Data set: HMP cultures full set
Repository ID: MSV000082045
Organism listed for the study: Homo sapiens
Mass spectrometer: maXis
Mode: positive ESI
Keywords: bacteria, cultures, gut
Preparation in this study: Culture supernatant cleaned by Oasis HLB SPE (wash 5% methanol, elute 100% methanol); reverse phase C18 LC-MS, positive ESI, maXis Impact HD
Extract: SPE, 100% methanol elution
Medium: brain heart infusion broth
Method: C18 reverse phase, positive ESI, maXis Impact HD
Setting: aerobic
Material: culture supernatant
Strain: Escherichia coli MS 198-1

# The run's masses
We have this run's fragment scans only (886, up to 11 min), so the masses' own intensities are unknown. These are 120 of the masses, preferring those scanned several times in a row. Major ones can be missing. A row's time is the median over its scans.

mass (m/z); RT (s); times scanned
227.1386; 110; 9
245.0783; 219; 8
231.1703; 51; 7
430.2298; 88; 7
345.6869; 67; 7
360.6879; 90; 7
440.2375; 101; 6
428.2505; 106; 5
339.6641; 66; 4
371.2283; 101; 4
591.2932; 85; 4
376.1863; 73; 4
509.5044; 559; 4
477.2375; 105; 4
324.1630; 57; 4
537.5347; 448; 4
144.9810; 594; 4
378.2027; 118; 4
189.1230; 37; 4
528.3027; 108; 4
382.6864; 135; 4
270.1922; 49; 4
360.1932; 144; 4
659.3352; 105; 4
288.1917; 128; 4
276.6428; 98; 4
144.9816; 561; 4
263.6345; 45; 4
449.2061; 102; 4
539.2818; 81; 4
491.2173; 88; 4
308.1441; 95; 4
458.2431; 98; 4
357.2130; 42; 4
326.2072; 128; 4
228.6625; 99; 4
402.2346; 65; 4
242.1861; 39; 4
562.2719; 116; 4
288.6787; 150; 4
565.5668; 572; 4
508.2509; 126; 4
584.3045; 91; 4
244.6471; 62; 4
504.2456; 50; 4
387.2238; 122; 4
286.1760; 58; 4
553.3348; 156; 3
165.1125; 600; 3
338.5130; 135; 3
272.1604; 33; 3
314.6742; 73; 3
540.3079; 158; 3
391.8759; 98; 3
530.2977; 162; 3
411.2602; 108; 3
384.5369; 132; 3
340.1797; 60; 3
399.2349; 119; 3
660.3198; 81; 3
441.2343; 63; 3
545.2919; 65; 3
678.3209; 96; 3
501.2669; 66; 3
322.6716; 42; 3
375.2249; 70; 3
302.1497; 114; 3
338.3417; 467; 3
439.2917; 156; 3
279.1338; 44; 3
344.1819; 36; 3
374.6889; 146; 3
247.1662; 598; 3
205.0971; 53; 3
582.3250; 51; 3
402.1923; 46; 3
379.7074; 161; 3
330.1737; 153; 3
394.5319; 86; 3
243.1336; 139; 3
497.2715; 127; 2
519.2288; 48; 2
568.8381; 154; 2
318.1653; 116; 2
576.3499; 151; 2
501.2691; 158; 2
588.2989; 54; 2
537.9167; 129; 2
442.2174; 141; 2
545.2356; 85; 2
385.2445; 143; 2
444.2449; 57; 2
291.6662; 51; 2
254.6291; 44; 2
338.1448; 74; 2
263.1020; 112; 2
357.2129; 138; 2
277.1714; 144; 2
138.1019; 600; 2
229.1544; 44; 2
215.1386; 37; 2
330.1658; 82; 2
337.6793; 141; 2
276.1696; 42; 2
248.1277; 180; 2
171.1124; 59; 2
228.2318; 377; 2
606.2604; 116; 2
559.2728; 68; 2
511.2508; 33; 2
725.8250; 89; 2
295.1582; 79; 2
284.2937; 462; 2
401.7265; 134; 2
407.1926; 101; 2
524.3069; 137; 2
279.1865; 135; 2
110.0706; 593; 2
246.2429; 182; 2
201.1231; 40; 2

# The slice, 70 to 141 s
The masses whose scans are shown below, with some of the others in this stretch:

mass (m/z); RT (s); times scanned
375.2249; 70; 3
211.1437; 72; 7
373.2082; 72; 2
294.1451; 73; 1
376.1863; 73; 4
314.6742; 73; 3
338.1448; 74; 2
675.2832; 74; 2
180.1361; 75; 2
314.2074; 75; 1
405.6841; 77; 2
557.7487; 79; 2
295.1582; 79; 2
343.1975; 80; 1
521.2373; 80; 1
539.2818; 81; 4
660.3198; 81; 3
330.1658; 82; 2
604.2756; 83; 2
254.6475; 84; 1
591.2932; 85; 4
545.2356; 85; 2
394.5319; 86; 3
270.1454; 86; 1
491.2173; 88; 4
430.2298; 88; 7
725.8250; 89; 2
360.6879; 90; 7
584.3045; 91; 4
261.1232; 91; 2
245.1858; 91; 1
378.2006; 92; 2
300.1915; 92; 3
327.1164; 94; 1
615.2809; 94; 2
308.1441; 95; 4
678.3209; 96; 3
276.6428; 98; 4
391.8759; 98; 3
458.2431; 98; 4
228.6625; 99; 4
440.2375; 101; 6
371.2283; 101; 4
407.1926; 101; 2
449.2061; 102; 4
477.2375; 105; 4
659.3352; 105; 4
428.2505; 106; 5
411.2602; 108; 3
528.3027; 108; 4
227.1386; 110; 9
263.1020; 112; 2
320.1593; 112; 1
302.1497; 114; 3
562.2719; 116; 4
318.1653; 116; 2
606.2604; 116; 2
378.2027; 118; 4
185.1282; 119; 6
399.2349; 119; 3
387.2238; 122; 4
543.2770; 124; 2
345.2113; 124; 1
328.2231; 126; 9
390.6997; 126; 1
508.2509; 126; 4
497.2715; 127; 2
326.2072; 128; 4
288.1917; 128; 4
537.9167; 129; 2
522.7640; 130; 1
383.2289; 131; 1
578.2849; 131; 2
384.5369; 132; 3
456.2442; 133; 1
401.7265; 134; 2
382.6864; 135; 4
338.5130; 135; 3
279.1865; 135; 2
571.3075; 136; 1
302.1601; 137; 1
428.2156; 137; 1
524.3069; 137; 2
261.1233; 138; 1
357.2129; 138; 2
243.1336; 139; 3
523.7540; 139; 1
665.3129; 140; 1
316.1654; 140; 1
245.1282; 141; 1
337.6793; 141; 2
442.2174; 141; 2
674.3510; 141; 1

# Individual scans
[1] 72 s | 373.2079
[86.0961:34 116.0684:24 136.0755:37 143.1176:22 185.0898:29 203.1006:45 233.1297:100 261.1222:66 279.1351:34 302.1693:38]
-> C16H29N4O6+; most likely C16H28N4O6 as [M+H]+. No structure assigned. Class: Carboxylic acids and derivatives.
Structure candidates for C16H28N4O6 [M+H]+, most likely first: 0.13 CC(C)CC(NC(=O)CNC(=O)C1CC(O)CN1C(=O)C(C)N)C(=O)O (in silico) | 0.87 not listed
Peak formulas, by exact mass: 302.1693 = C13H24N3O5+ loss of C3H5NO | 279.1351 = C14H19N2O4+ | 261.1222 = C14H17N2O3+ | 203.1006 = C8H15N2O4+ | 143.1176 = C7H15N2O+ | 136.0755 = C8H10NO+ | 86.0961 = C5H12N+

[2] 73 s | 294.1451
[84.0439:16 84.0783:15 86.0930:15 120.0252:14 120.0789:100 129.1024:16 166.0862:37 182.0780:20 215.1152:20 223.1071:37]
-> Ion formula probably C14H20N3O4+.
Peak formulas, by exact mass: 223.1071 = C11H15N2O3+ loss of C3H5NO | 166.0862 = C9H12NO2+ | 129.1024 = C6H13N2O+ | 84.0439 = C4H6NO+

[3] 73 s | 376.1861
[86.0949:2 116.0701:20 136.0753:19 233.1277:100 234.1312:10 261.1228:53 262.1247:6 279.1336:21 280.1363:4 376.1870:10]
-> Likely Pro-Tyr-Pro, O=C(NC(Cc1ccc(O)cc1)C(=O)N1CCCC1C(=O)O)C1CCCN1 or a close isomer (C19H25N3O5, [M+H]+).
Peak formulas, by exact mass: 376.1870 = C19H26N3O5+ (precursor) | 279.1336 = C14H19N2O4+ loss of C5H7NO | 261.1228 = C14H17N2O3+ | 233.1277 = C13H17N2O2+ | 136.0753 = C8H10NO+ | 116.0701 = C5H10NO2+

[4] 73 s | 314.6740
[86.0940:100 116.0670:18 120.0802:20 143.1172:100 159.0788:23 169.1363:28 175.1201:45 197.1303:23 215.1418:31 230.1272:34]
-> Formula: undetermined. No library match.

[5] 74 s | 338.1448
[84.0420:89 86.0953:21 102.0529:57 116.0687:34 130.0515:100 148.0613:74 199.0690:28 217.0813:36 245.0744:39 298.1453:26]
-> Fragments with one fitting formula: 86.0953 C5H12N+. Formula: undetermined. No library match.

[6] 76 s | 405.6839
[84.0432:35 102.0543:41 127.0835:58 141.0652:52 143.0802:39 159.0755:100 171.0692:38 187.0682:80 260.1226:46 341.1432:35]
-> Fragments with one fitting formula: 159.0755 C6H11N2O3+, 102.0543 C4H8NO2+. Formula: undetermined. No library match.

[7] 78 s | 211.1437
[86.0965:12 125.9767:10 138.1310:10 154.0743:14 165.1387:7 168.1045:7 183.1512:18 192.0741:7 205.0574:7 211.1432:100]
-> Composition C11H19N2O2+; not identified further.

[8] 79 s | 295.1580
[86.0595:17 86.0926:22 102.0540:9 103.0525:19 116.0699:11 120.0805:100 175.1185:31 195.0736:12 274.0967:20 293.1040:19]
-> Fragments with one fitting formula: 120.0805 C8H10N+, 102.0540 C4H8NO2+, 86.0595 C4H8NO+. Formula: undetermined. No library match.

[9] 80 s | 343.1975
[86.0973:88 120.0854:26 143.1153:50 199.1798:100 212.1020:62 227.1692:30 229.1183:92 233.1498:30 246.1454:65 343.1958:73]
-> Ion formula probably C15H27N4O5+.
Structure candidates for C15H26N4O5 [M+H]+, most likely first: 0.15 Pro-Asn-Ile, CCC(C)C(NC(=O)C(CC(N)=O)NC(=O)C1CCCN1)C(=O)O | 0.85 not listed
Peak formulas, by exact mass: 343.1958 = C15H27N4O5+ (precursor) | 233.1498 = C10H21N2O4+ | 229.1183 = C10H17N2O4+ | 212.1020 = C9H14N3O3+ | 199.1798 = C11H23N2O+ | 86.0973 = C5H12N+

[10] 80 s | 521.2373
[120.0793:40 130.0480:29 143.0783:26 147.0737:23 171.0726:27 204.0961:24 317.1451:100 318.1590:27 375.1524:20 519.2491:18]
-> Ion formula probably C28H33N4O6+. A better scan would help confirm this.
Peak formulas, by exact mass: 375.1524 = C19H23N2O6+ | 318.1590 = C20H20N3O+ | 317.1451 = C12H21N4O6+ | 204.0961 = C7H14N3O4+ | 120.0793 = C8H10N+

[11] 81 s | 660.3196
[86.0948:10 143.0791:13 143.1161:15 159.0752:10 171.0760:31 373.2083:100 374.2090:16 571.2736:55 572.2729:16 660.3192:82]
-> Ion formula probably C27H46N7O12+.
Peak formulas, by exact mass: 660.3192 = C27H46N7O12+ (precursor) | 171.0760 = C7H11N2O3+ | 159.0752 = C6H11N2O3+

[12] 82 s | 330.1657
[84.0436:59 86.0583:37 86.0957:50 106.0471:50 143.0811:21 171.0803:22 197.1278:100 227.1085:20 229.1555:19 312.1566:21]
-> Ion formula probably C14H24N3O6+.
Peak formulas, by exact mass: 312.1566 = C14H22N3O5+ loss of H2O | 229.1555 = C11H21N2O3+ | 197.1278 = C10H17N2O2+ | 171.0803 = C12H11O+ | 143.0811 = C6H11N2O2+ | 86.0957 = C5H12N+ | 84.0436 = C4H6NO+

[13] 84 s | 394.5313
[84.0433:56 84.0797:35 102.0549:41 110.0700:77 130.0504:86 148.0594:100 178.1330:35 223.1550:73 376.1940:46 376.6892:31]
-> Fragments with one fitting formula: 102.0549 C4H8NO2+, 84.0797 C5H10N+. Formula: undetermined. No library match.

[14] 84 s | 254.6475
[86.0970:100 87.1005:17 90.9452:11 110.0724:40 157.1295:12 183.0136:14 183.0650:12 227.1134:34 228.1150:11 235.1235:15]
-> Formula: undetermined. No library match.

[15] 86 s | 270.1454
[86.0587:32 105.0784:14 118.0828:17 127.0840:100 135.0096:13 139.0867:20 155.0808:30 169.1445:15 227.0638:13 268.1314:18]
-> Ion formula probably C12H20N3O4+. A better scan would help confirm this.

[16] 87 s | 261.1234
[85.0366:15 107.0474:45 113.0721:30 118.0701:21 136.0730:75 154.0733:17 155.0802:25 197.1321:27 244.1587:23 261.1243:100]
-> Composition C14H17N2O3+; not identified further. Much of the strong signal is not assigned to this ion.

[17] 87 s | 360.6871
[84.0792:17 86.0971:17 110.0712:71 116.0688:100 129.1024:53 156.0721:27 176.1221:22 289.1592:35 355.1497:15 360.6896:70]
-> Fragments with one fitting formula: 86.0971 C5H12N+. Formula: undetermined. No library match.

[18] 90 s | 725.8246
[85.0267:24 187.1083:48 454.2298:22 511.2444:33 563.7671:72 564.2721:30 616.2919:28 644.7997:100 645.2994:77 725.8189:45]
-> Mass differences fit C6H10O5 to 563.7671. Formula: undetermined. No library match.

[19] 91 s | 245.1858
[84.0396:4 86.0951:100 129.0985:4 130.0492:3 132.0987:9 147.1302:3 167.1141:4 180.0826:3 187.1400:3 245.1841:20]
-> C12H25N2O3+; most likely C12H24N2O3 as [M+H]+. No structure assigned. A better scan would help confirm this.
Structure candidates for C12H24N2O3 [M+H]+, most likely first: 0.07 2-amino-6-(hexanoylamino)hexanoic acid, CCCCCC(=O)NCCCCC(N)C(=O)O | 0.06 6-amino-2-(hexanoylamino)hexanoic acid, CCCCCC(=O)NC(CCCCN)C(=O)O | 0.03 6-amino-2-(4-methylpentanoylamino)hexanoic acid, CC(C)CCC(=O)NC(CCCCN)C(=O)O (in silico) | 0.84 not listed
Peak formulas, by exact mass: 245.1841 = C12H25N2O3+ (precursor) | 86.0951 = C5H12N+

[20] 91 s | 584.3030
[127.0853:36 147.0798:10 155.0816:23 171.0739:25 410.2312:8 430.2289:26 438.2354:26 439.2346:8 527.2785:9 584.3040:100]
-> C25H42N7O9+; most likely C25H41N7O9 as [M+H]+. No structure assigned.
Peak formulas, by exact mass: 584.3040 = C25H42N7O9+ (precursor) | 527.2785 = C23H39N6O8+ loss of C2H3NO | 438.2354 = C20H32N5O6+ | 430.2289 = C18H32N5O7+ | 171.0739 = C5H9N5O2+• | 155.0816 = C7H11N2O2+ | 147.0798 = C10H11O+ | 127.0853 = C6H11N2O+

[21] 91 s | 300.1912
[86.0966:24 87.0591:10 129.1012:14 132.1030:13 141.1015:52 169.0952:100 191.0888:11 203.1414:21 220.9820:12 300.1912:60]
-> Ion formula probably C14H26N3O4+.

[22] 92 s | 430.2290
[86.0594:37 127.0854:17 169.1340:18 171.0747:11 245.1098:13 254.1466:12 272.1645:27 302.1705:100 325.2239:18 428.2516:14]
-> C18H32N5O7+; most likely C18H31N5O7 as [M+H]+. No structure assigned. Class: Carboxylic acids and derivatives. A better scan would help confirm this.
Peak formulas, by exact mass: 325.2239 = C16H29N4O3+ | 302.1705 = C13H24N3O5+ | 245.1098 = C5H17N4O7+ | 169.1340 = C9H17N2O+ | 127.0854 = C6H11N2O+ | 86.0594 = C4H8NO+

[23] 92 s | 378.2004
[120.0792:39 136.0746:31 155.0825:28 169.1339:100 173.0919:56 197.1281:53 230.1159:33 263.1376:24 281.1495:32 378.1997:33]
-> Tentatively Tyr-Val-Pro, CC(C)C(NC(=O)C(N)Cc1ccc(O)cc1)C(=O)N1CCCC1C(=O)O or a related isomer (C19H27N3O5, [M+H]+). Class: Carboxylic acids and derivatives. A better scan would help confirm this.
Peak formulas, by exact mass: 378.1997 = C19H28N3O5+ (precursor) | 281.1495 = C14H21N2O4+ loss of C5H7NO | 263.1376 = C14H19N2O3+ | 230.1159 = C14H16NO2+ | 197.1281 = C10H17N2O2+ | 173.0919 = C7H13N2O3+ | 169.1339 = C9H17N2O+ | 136.0746 = C8H10NO+

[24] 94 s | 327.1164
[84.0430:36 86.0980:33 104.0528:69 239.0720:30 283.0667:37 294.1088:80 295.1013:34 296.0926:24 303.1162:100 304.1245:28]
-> Formula: undetermined. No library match.

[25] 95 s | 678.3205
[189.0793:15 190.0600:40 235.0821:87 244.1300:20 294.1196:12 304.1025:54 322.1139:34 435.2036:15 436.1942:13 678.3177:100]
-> Ion formula probably C29H44N9O10+.
Peak formulas, by exact mass: 678.3177 = C29H44N9O10+ (precursor) | 190.0600 = C9H8N3O2+ | 189.0793 = C11H11NO2+•

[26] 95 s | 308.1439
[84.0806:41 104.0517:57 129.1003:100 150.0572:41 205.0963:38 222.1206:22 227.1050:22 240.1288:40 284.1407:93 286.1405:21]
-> Fragments with one fitting formula: 84.0806 C5H10N+. Formula: undetermined. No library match.

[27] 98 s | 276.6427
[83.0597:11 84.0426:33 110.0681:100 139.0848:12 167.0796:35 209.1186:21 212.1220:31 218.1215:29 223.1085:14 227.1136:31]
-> Formula: undetermined. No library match.

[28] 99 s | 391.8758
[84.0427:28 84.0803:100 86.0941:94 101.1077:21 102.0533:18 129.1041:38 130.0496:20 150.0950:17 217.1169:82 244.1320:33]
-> Fragments with one fitting formula: 130.0496 C5H8NO3+, 101.1077 C5H13N2+, 84.0803 C5H10N+. Formula: undetermined. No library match.

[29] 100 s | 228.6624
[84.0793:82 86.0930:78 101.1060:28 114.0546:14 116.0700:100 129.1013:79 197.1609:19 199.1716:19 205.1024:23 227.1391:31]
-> Formula: undetermined. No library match.

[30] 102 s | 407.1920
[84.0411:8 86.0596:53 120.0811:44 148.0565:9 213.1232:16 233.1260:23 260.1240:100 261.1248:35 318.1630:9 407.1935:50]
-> C19H27N4O6+; most likely C19H26N4O6 as [M+H]+. No structure assigned.
Structure candidates for C19H26N4O6 [M+H]+, most likely first: 0.11 NC(=O)CCC(NC(=O)C1CC(O)CN1C(=O)C(N)Cc1ccccc1)C(=O)O (in silico) | 0.04 NC(=O)CCC(NC(=O)C(Cc1ccccc1)NC(=O)C1CC(O)CN1)C(=O)O (in silico) | 0.85 not listed
Peak formulas, by exact mass: 407.1935 = C19H27N4O6+ (precursor) | 318.1630 = C13H24N3O6+ loss of C6H3N | 260.1240 = C10H18N3O5+ | 233.1260 = C13H17N2O2+ | 213.1232 = C10H17N2O3+ | 120.0811 = C8H10N+ | 86.0596 = C4H8NO+

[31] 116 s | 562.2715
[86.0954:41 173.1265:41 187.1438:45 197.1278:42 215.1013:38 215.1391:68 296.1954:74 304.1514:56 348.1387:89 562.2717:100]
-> C23H40N5O11+; most likely C23H39N5O11 as [M+H]+. No structure assigned. Class: Carboxylic acids and derivatives.
Peak formulas, by exact mass: 562.2717 = C23H40N5O11+ (precursor) | 348.1387 = C13H22N3O8+ | 296.1954 = C15H26N3O3+ | 215.1391 = C10H19N2O3+ | 215.1013 = C9H15N2O4+ | 197.1278 = C10H17N2O2+ | 187.1438 = C9H19N2O2+ | 86.0954 = C5H12N+

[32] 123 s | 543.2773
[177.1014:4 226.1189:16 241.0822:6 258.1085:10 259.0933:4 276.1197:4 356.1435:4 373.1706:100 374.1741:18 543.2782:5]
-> C23H39N6O9+; most likely C23H38N6O9 as [M+H]+. No structure assigned.
Structure candidates for C23H38N6O9 [M+H]+, most likely first: 0.12 CCC(C)C(NC(=O)CN)C(=O)N1CCCC1C(=O)NC(CCC(N)=O)C(=O)NC(CCC(=O)O)C(=O)O (in silico) | 0.09 CC(C)CC(NC(=O)CN)C(=O)N1CCCC1C(=O)NC(CCC(N)=O)C(=O)NC(CCC(=O)O)C(=O)O (in silico) | 0.79 not listed
Peak formulas, by exact mass: 543.2782 = C23H39N6O9+ (precursor) | 373.1706 = C15H25N4O7+ | 356.1435 = C15H22N3O7+ | 258.1085 = C10H16N3O5+ | 226.1189 = C10H16N3O3+

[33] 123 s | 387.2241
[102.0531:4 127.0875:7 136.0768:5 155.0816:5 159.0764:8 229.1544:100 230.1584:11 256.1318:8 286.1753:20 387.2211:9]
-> C17H31N4O6+; most likely C17H30N4O6 as [M+H]+. No structure assigned. Class: Polypeptides.
Structure candidates for C17H30N4O6 [M+H]+, most likely first: 0.07 CCC(C)C(NC(=O)C1CCCN1C(=O)CNC(=O)C(N)C(C)O)C(=O)O (in silico) | 0.06 CC(C)CC(NC(=O)C1CCCN1C(=O)CNC(=O)C(N)C(C)O)C(=O)O (in silico) | 0.87 not listed
Peak formulas, by exact mass: 387.2211 = C17H31N4O6+ (precursor) | 286.1753 = C13H24N3O4+ | 256.1318 = C16H18NO2+ | 229.1544 = C11H21N2O3+ | 159.0764 = C6H11N2O3+ | 155.0816 = C7H11N2O2+

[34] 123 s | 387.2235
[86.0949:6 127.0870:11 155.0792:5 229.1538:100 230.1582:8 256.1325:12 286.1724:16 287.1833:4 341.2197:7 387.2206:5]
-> C17H31N4O6+; most likely C17H30N4O6 as [M+H]+. No structure assigned. Class: Polypeptides.
Structure candidates for C17H30N4O6 [M+H]+, most likely first: 0.07 CCC(C)C(NC(=O)C1CCCN1C(=O)CNC(=O)C(N)C(C)O)C(=O)O (in silico) | 0.06 CC(C)CC(NC(=O)C1CCCN1C(=O)CNC(=O)C(N)C(C)O)C(=O)O (in silico) | 0.87 not listed
Peak formulas, by exact mass: 387.2206 = C17H31N4O6+ (precursor) | 341.2197 = C16H29N4O4+ loss of CH2O2 | 256.1325 = C16H18NO2+ | 229.1538 = C11H21N2O3+ | 127.0870 = C6H11N2O+ | 86.0949 = C5H12N+

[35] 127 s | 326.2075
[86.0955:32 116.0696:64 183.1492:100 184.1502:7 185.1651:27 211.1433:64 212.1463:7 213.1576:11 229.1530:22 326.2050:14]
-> C16H28N3O4+; most likely C16H27N3O4 as [M+H]+. No structure assigned.
Structure candidates for C16H27N3O4 [M+H]+, most likely first: 0.22 Pro-Ile-Pro, CCC(C)C(NC(=O)C1CCCN1)C(=O)N1CCCC1C(=O)O | 0.11 Pro-Leu-Pro, CC(C)CC(NC(=O)C1CCCN1)C(=O)N1CCCC1C(=O)O | 0.07 Ile-Pro-Pro, CCC(C)C(N)C(=O)N1CCCC1C(=O)N1CCCC1C(=O)O | 0.60 not listed
Peak formulas, by exact mass: 326.2050 = C16H28N3O4+ (precursor) | 229.1530 = C11H21N2O3+ loss of C5H7NO | 213.1576 = C11H21N2O2+ | 211.1433 = C11H19N2O2+ | 185.1651 = C10H21N2O+ | 183.1492 = C10H19N2O+ | 116.0696 = C5H10NO2+ | 86.0955 = C5H12N+

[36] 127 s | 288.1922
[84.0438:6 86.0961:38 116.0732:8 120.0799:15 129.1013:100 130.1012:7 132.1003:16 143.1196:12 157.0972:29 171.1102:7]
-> C13H26N3O4+; most likely C13H25N3O4 as [M+H]+. No structure assigned.
Structure candidates for C13H25N3O4 [M+H]+, most likely first: 0.16 Gly-Val-Leu, CC(C)CC(NC(=O)C(NC(=O)CN)C(C)C)C(=O)O | 0.11 Gly-Leu-Val, CC(C)CC(NC(=O)CN)C(=O)NC(C(=O)O)C(C)C | 0.09 Gly-Val-Ile, CCC(C)C(NC(=O)C(NC(=O)CN)C(C)C)C(=O)O | 0.07 Gly-Ile-Val, CCC(C)C(NC(=O)CN)C(=O)NC(C(=O)O)C(C)C | 0.57 not listed
Peak formulas, by exact mass: 157.0972 = C7H13N2O2+ | 129.1013 = C6H13N2O+ | 120.0799 = C8H10N+ | 86.0961 = C5H12N+ | 84.0438 = C4H6NO+

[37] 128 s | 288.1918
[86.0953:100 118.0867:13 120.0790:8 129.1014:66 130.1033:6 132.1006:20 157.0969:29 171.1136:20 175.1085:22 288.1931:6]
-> C13H26N3O4+; most likely C13H25N3O4 as [M+H]+. No structure assigned.
Structure candidates for C13H25N3O4 [M+H]+, most likely first: 0.10 Gly-Val-Leu, CC(C)CC(NC(=O)C(NC(=O)CN)C(C)C)C(=O)O | 0.08 Gly-Leu-Val, CC(C)CC(NC(=O)CN)C(=O)NC(C(=O)O)C(C)C | 0.07 Leu-Gly-Val, CC(C)CC(N)C(=O)NCC(=O)NC(C(=O)O)C(C)C | 0.06 Gly-Ile-Val, CCC(C)C(NC(=O)CN)C(=O)NC(C(=O)O)C(C)C | 0.05 Gly-Val-Ile, CCC(C)C(NC(=O)C(NC(=O)CN)C(C)C)C(=O)O | 0.64 not listed
Peak formulas, by exact mass: 288.1931 = C13H26N3O4+ (precursor) | 175.1085 = C7H15N2O3+ | 171.1136 = C8H15N2O2+ | 157.0969 = C7H13N2O2+ | 132.1006 = C6H14NO2+ | 129.1014 = C6H13N2O+ | 118.0867 = C5H12NO2+ | 86.0953 = C5H12N+

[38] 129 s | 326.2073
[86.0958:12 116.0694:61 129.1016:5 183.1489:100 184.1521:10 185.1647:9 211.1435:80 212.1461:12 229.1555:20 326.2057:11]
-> C16H28N3O4+; most likely C16H27N3O4 as [M+H]+. No structure assigned.
Structure candidates for C16H27N3O4 [M+H]+, most likely first: 0.47 Pro-Ile-Pro, CCC(C)C(NC(=O)C1CCCN1)C(=O)N1CCCC1C(=O)O | 0.14 Pro-Leu-Pro, CC(C)CC(NC(=O)C1CCCN1)C(=O)N1CCCC1C(=O)O | 0.39 not listed
Peak formulas, by exact mass: 326.2057 = C16H28N3O4+ (precursor) | 229.1555 = C11H21N2O3+ loss of C5H7NO | 211.1435 = C11H19N2O2+ | 185.1647 = C10H21N2O+ | 183.1489 = C10H19N2O+ | 129.1016 = C6H13N2O+ | 116.0694 = C5H10NO2+ | 86.0958 = C5H12N+

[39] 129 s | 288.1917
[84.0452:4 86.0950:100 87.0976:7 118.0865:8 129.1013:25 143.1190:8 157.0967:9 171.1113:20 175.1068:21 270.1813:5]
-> C13H26N3O4+; most likely C13H25N3O4 as [M+H]+. No structure assigned.
Structure candidates for C13H25N3O4 [M+H]+, most likely first: 0.10 Gly-Val-Leu, CC(C)CC(NC(=O)C(NC(=O)CN)C(C)C)C(=O)O | 0.08 Gly-Leu-Val, CC(C)CC(NC(=O)CN)C(=O)NC(C(=O)O)C(C)C | 0.07 Leu-Gly-Val, CC(C)CC(N)C(=O)NCC(=O)NC(C(=O)O)C(C)C | 0.06 Gly-Ile-Val, CCC(C)C(NC(=O)CN)C(=O)NC(C(=O)O)C(C)C | 0.05 Gly-Val-Ile, CCC(C)C(NC(=O)C(NC(=O)CN)C(C)C)C(=O)O | 0.64 not listed
Peak formulas, by exact mass: 270.1813 = C13H24N3O3+ loss of H2O | 175.1068 = C7H15N2O3+ | 171.1113 = C8H15N2O2+ | 157.0967 = C7H13N2O2+ | 129.1013 = C6H13N2O+ | 118.0865 = C5H12NO2+ | 86.0950 = C5H12N+ | 84.0452 = C4H6NO+

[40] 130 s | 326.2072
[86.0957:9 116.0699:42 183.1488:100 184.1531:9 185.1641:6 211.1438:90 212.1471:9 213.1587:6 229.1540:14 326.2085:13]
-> C16H28N3O4+; most likely C16H27N3O4 as [M+H]+. No structure assigned.
Structure candidates for C16H27N3O4 [M+H]+, most likely first: 0.47 Pro-Ile-Pro, CCC(C)C(NC(=O)C1CCCN1)C(=O)N1CCCC1C(=O)O | 0.14 Pro-Leu-Pro, CC(C)CC(NC(=O)C1CCCN1)C(=O)N1CCCC1C(=O)O | 0.39 not listed
Peak formulas, by exact mass: 326.2085 = C16H28N3O4+ (precursor) | 229.1540 = C11H21N2O3+ loss of C5H7NO | 213.1587 = C11H21N2O2+ | 211.1438 = C11H19N2O2+ | 185.1641 = C10H21N2O+ | 183.1488 = C10H19N2O+ | 116.0699 = C5H10NO2+ | 86.0957 = C5H12N+

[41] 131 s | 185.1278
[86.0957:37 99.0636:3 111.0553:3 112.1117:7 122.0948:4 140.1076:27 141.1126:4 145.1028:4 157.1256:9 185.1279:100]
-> C9H17N2O2+; most likely C9H16N2O2 as [M+H]+. No structure assigned.
Peak formulas, by exact mass: 185.1279 = C9H17N2O2+ (precursor) | 140.1076 = C8H14NO+ loss of CH3NO | 122.0948 = C8H12N+ loss of CH5NO2 | 112.1117 = C7H14N+ loss of C2H3NO2 | 111.0553 = C5H7N2O+ loss of C4H10O | 86.0957 = C5H12N+ loss of C4H5NO2

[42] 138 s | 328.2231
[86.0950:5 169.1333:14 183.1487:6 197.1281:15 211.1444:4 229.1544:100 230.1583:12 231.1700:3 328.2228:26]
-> C16H30N3O4+; most likely C16H29N3O4 as [M+H]+. No structure assigned. Class: Carboxylic acids and derivatives.
Structure candidates for C16H29N3O4 [M+H]+, most likely first: 0.50 Diprotin B, CC(C)CC(NC(=O)C1CCCN1C(=O)C(N)C(C)C)C(=O)O | 0.31 CCC(C)C(NC(=O)C1CCCN1C(=O)C(N)C(C)C)C(=O)O | 0.19 not listed
Peak formulas, by exact mass: 328.2228 = C16H30N3O4+ (precursor) | 229.1544 = C11H21N2O3+ loss of C5H9NO | 211.1444 = C11H19N2O2+ | 197.1281 = C10H17N2O2+ | 183.1487 = C10H19N2O+ | 169.1333 = C9H17N2O+ | 86.0950 = C5H12N+

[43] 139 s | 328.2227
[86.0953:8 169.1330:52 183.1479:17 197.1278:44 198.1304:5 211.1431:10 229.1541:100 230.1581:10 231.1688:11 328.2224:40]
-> C16H30N3O4+; most likely C16H29N3O4 as [M+H]+. No structure assigned. Class: Carboxylic acids and derivatives.
Structure candidates for C16H29N3O4 [M+H]+, most likely first: 0.50 Diprotin B, CC(C)CC(NC(=O)C1CCCN1C(=O)C(N)C(C)C)C(=O)O | 0.31 CCC(C)C(NC(=O)C1CCCN1C(=O)C(N)C(C)C)C(=O)O | 0.19 not listed
Peak formulas, by exact mass: 328.2224 = C16H30N3O4+ (precursor) | 231.1688 = C11H23N2O3+ loss of C5H7NO | 229.1541 = C11H21N2O3+ loss of C5H9NO | 211.1431 = C11H19N2O2+ | 197.1278 = C10H17N2O2+ | 183.1479 = C10H19N2O+ | 169.1330 = C9H17N2O+ | 86.0953 = C5H12N+

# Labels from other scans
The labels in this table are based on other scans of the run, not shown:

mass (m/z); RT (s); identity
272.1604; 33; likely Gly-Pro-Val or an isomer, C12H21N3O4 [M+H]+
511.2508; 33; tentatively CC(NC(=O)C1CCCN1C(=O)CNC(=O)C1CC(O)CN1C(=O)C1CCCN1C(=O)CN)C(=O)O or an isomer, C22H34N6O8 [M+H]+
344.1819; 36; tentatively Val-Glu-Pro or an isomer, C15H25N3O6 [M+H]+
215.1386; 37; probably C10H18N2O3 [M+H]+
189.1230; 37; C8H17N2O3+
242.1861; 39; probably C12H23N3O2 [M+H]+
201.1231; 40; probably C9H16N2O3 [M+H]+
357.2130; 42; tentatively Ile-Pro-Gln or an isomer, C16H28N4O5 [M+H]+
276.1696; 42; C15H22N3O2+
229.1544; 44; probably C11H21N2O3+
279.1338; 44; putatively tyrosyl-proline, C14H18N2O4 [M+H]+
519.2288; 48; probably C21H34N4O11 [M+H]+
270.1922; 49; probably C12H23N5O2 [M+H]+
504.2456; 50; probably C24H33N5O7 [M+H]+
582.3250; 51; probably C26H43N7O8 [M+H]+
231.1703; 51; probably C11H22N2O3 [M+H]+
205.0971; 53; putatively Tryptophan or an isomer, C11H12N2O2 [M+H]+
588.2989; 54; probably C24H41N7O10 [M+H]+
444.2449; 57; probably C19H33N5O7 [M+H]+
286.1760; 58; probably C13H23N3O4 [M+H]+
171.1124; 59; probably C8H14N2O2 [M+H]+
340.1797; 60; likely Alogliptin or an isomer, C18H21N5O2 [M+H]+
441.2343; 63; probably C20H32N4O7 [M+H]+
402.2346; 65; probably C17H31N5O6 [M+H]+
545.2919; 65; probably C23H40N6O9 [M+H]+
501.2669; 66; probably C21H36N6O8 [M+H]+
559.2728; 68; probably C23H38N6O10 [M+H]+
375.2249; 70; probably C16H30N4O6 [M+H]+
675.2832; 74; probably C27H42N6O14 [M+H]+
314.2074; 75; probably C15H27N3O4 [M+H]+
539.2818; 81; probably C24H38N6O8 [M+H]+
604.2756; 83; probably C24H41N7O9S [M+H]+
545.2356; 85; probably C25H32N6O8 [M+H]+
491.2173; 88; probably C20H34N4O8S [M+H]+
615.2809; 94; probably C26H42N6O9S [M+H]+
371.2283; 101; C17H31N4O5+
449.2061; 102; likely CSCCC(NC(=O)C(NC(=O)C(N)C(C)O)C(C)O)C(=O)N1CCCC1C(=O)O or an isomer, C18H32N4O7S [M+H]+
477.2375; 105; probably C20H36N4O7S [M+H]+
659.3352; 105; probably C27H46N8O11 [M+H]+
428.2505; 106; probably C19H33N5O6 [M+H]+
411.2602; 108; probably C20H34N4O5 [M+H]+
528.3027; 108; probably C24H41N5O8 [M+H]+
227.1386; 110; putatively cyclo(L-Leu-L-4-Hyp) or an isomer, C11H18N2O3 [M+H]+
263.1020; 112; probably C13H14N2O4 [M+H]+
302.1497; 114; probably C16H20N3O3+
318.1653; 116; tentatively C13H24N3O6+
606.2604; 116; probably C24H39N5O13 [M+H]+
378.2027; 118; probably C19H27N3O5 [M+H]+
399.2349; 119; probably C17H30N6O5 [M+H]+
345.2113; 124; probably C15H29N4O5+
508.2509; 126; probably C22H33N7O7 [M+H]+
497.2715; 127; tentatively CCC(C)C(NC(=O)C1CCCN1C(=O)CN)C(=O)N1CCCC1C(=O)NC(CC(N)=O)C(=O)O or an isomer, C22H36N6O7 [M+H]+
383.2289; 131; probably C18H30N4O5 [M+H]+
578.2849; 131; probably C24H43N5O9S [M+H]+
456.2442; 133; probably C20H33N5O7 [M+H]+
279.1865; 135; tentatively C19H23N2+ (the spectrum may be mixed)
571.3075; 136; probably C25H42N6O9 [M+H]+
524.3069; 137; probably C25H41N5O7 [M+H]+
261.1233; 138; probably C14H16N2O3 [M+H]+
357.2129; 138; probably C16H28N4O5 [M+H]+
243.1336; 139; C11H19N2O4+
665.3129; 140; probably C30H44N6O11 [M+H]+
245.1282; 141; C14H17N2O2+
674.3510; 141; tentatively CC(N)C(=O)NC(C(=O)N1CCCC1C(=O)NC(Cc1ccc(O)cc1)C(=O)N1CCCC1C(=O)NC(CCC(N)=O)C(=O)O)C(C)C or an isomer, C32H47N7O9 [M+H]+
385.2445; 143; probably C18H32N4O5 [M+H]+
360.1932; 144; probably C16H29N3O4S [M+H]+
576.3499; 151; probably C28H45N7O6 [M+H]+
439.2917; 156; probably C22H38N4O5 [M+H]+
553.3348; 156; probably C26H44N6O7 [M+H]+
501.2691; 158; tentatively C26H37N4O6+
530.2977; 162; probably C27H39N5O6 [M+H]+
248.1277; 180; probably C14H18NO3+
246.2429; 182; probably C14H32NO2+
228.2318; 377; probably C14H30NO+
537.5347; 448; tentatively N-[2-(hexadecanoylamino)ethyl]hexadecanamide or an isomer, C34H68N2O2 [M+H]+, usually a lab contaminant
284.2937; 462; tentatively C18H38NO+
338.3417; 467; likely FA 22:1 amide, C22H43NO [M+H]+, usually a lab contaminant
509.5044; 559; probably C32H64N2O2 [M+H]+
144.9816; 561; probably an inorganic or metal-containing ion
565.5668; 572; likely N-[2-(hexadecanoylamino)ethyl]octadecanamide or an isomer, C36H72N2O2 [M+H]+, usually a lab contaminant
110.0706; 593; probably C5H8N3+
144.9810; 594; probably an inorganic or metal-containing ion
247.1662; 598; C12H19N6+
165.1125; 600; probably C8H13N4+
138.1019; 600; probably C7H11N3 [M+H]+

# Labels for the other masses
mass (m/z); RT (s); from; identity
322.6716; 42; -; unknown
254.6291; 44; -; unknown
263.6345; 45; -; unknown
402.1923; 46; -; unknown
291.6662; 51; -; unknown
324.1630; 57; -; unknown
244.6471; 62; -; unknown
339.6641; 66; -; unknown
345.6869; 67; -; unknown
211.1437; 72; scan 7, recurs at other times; probably C11H19N2O2+ (perhaps background, or a peak's tail)
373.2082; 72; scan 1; probably C16H28N4O6 [M+H]+
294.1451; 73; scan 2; tentatively C14H20N3O4+
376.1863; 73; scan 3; likely Pro-Tyr-Pro or an isomer, C19H25N3O5 [M+H]+
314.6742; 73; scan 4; unknown
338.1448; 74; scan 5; unknown
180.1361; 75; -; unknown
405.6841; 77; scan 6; unknown
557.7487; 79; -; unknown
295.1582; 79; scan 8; unknown
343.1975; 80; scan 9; tentatively C15H27N4O5+
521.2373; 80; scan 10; tentatively C28H33N4O6+
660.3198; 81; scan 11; tentatively C27H46N7O12+
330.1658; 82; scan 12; tentatively C14H24N3O6+
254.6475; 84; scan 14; unknown
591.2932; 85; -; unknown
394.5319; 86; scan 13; unknown
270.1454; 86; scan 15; tentatively C12H20N3O4+
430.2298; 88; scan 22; probably C18H31N5O7 [M+H]+
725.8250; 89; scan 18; unknown
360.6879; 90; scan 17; unknown
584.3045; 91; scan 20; probably C25H41N7O9 [M+H]+
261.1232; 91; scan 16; probably C14H17N2O3+ (the spectrum may be mixed)
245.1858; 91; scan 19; probably C12H24N2O3 [M+H]+
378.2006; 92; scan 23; tentatively Tyr-Val-Pro or an isomer, C19H27N3O5 [M+H]+
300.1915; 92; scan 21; tentatively C14H26N3O4+
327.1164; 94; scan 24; unknown
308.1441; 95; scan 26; unknown
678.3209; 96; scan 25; tentatively C29H44N9O10+
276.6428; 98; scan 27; unknown
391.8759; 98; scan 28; unknown
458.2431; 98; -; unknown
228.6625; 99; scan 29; unknown
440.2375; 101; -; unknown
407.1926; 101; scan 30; probably C19H26N4O6 [M+H]+
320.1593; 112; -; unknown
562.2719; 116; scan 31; probably C23H39N5O11 [M+H]+
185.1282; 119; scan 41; probably C9H16N2O2 [M+H]+
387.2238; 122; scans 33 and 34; probably C17H30N4O6 [M+H]+
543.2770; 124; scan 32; probably C23H38N6O9 [M+H]+
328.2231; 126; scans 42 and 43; probably C16H29N3O4 [M+H]+
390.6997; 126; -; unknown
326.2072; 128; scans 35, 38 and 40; probably C16H27N3O4 [M+H]+
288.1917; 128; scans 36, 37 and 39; probably C13H25N3O4 [M+H]+
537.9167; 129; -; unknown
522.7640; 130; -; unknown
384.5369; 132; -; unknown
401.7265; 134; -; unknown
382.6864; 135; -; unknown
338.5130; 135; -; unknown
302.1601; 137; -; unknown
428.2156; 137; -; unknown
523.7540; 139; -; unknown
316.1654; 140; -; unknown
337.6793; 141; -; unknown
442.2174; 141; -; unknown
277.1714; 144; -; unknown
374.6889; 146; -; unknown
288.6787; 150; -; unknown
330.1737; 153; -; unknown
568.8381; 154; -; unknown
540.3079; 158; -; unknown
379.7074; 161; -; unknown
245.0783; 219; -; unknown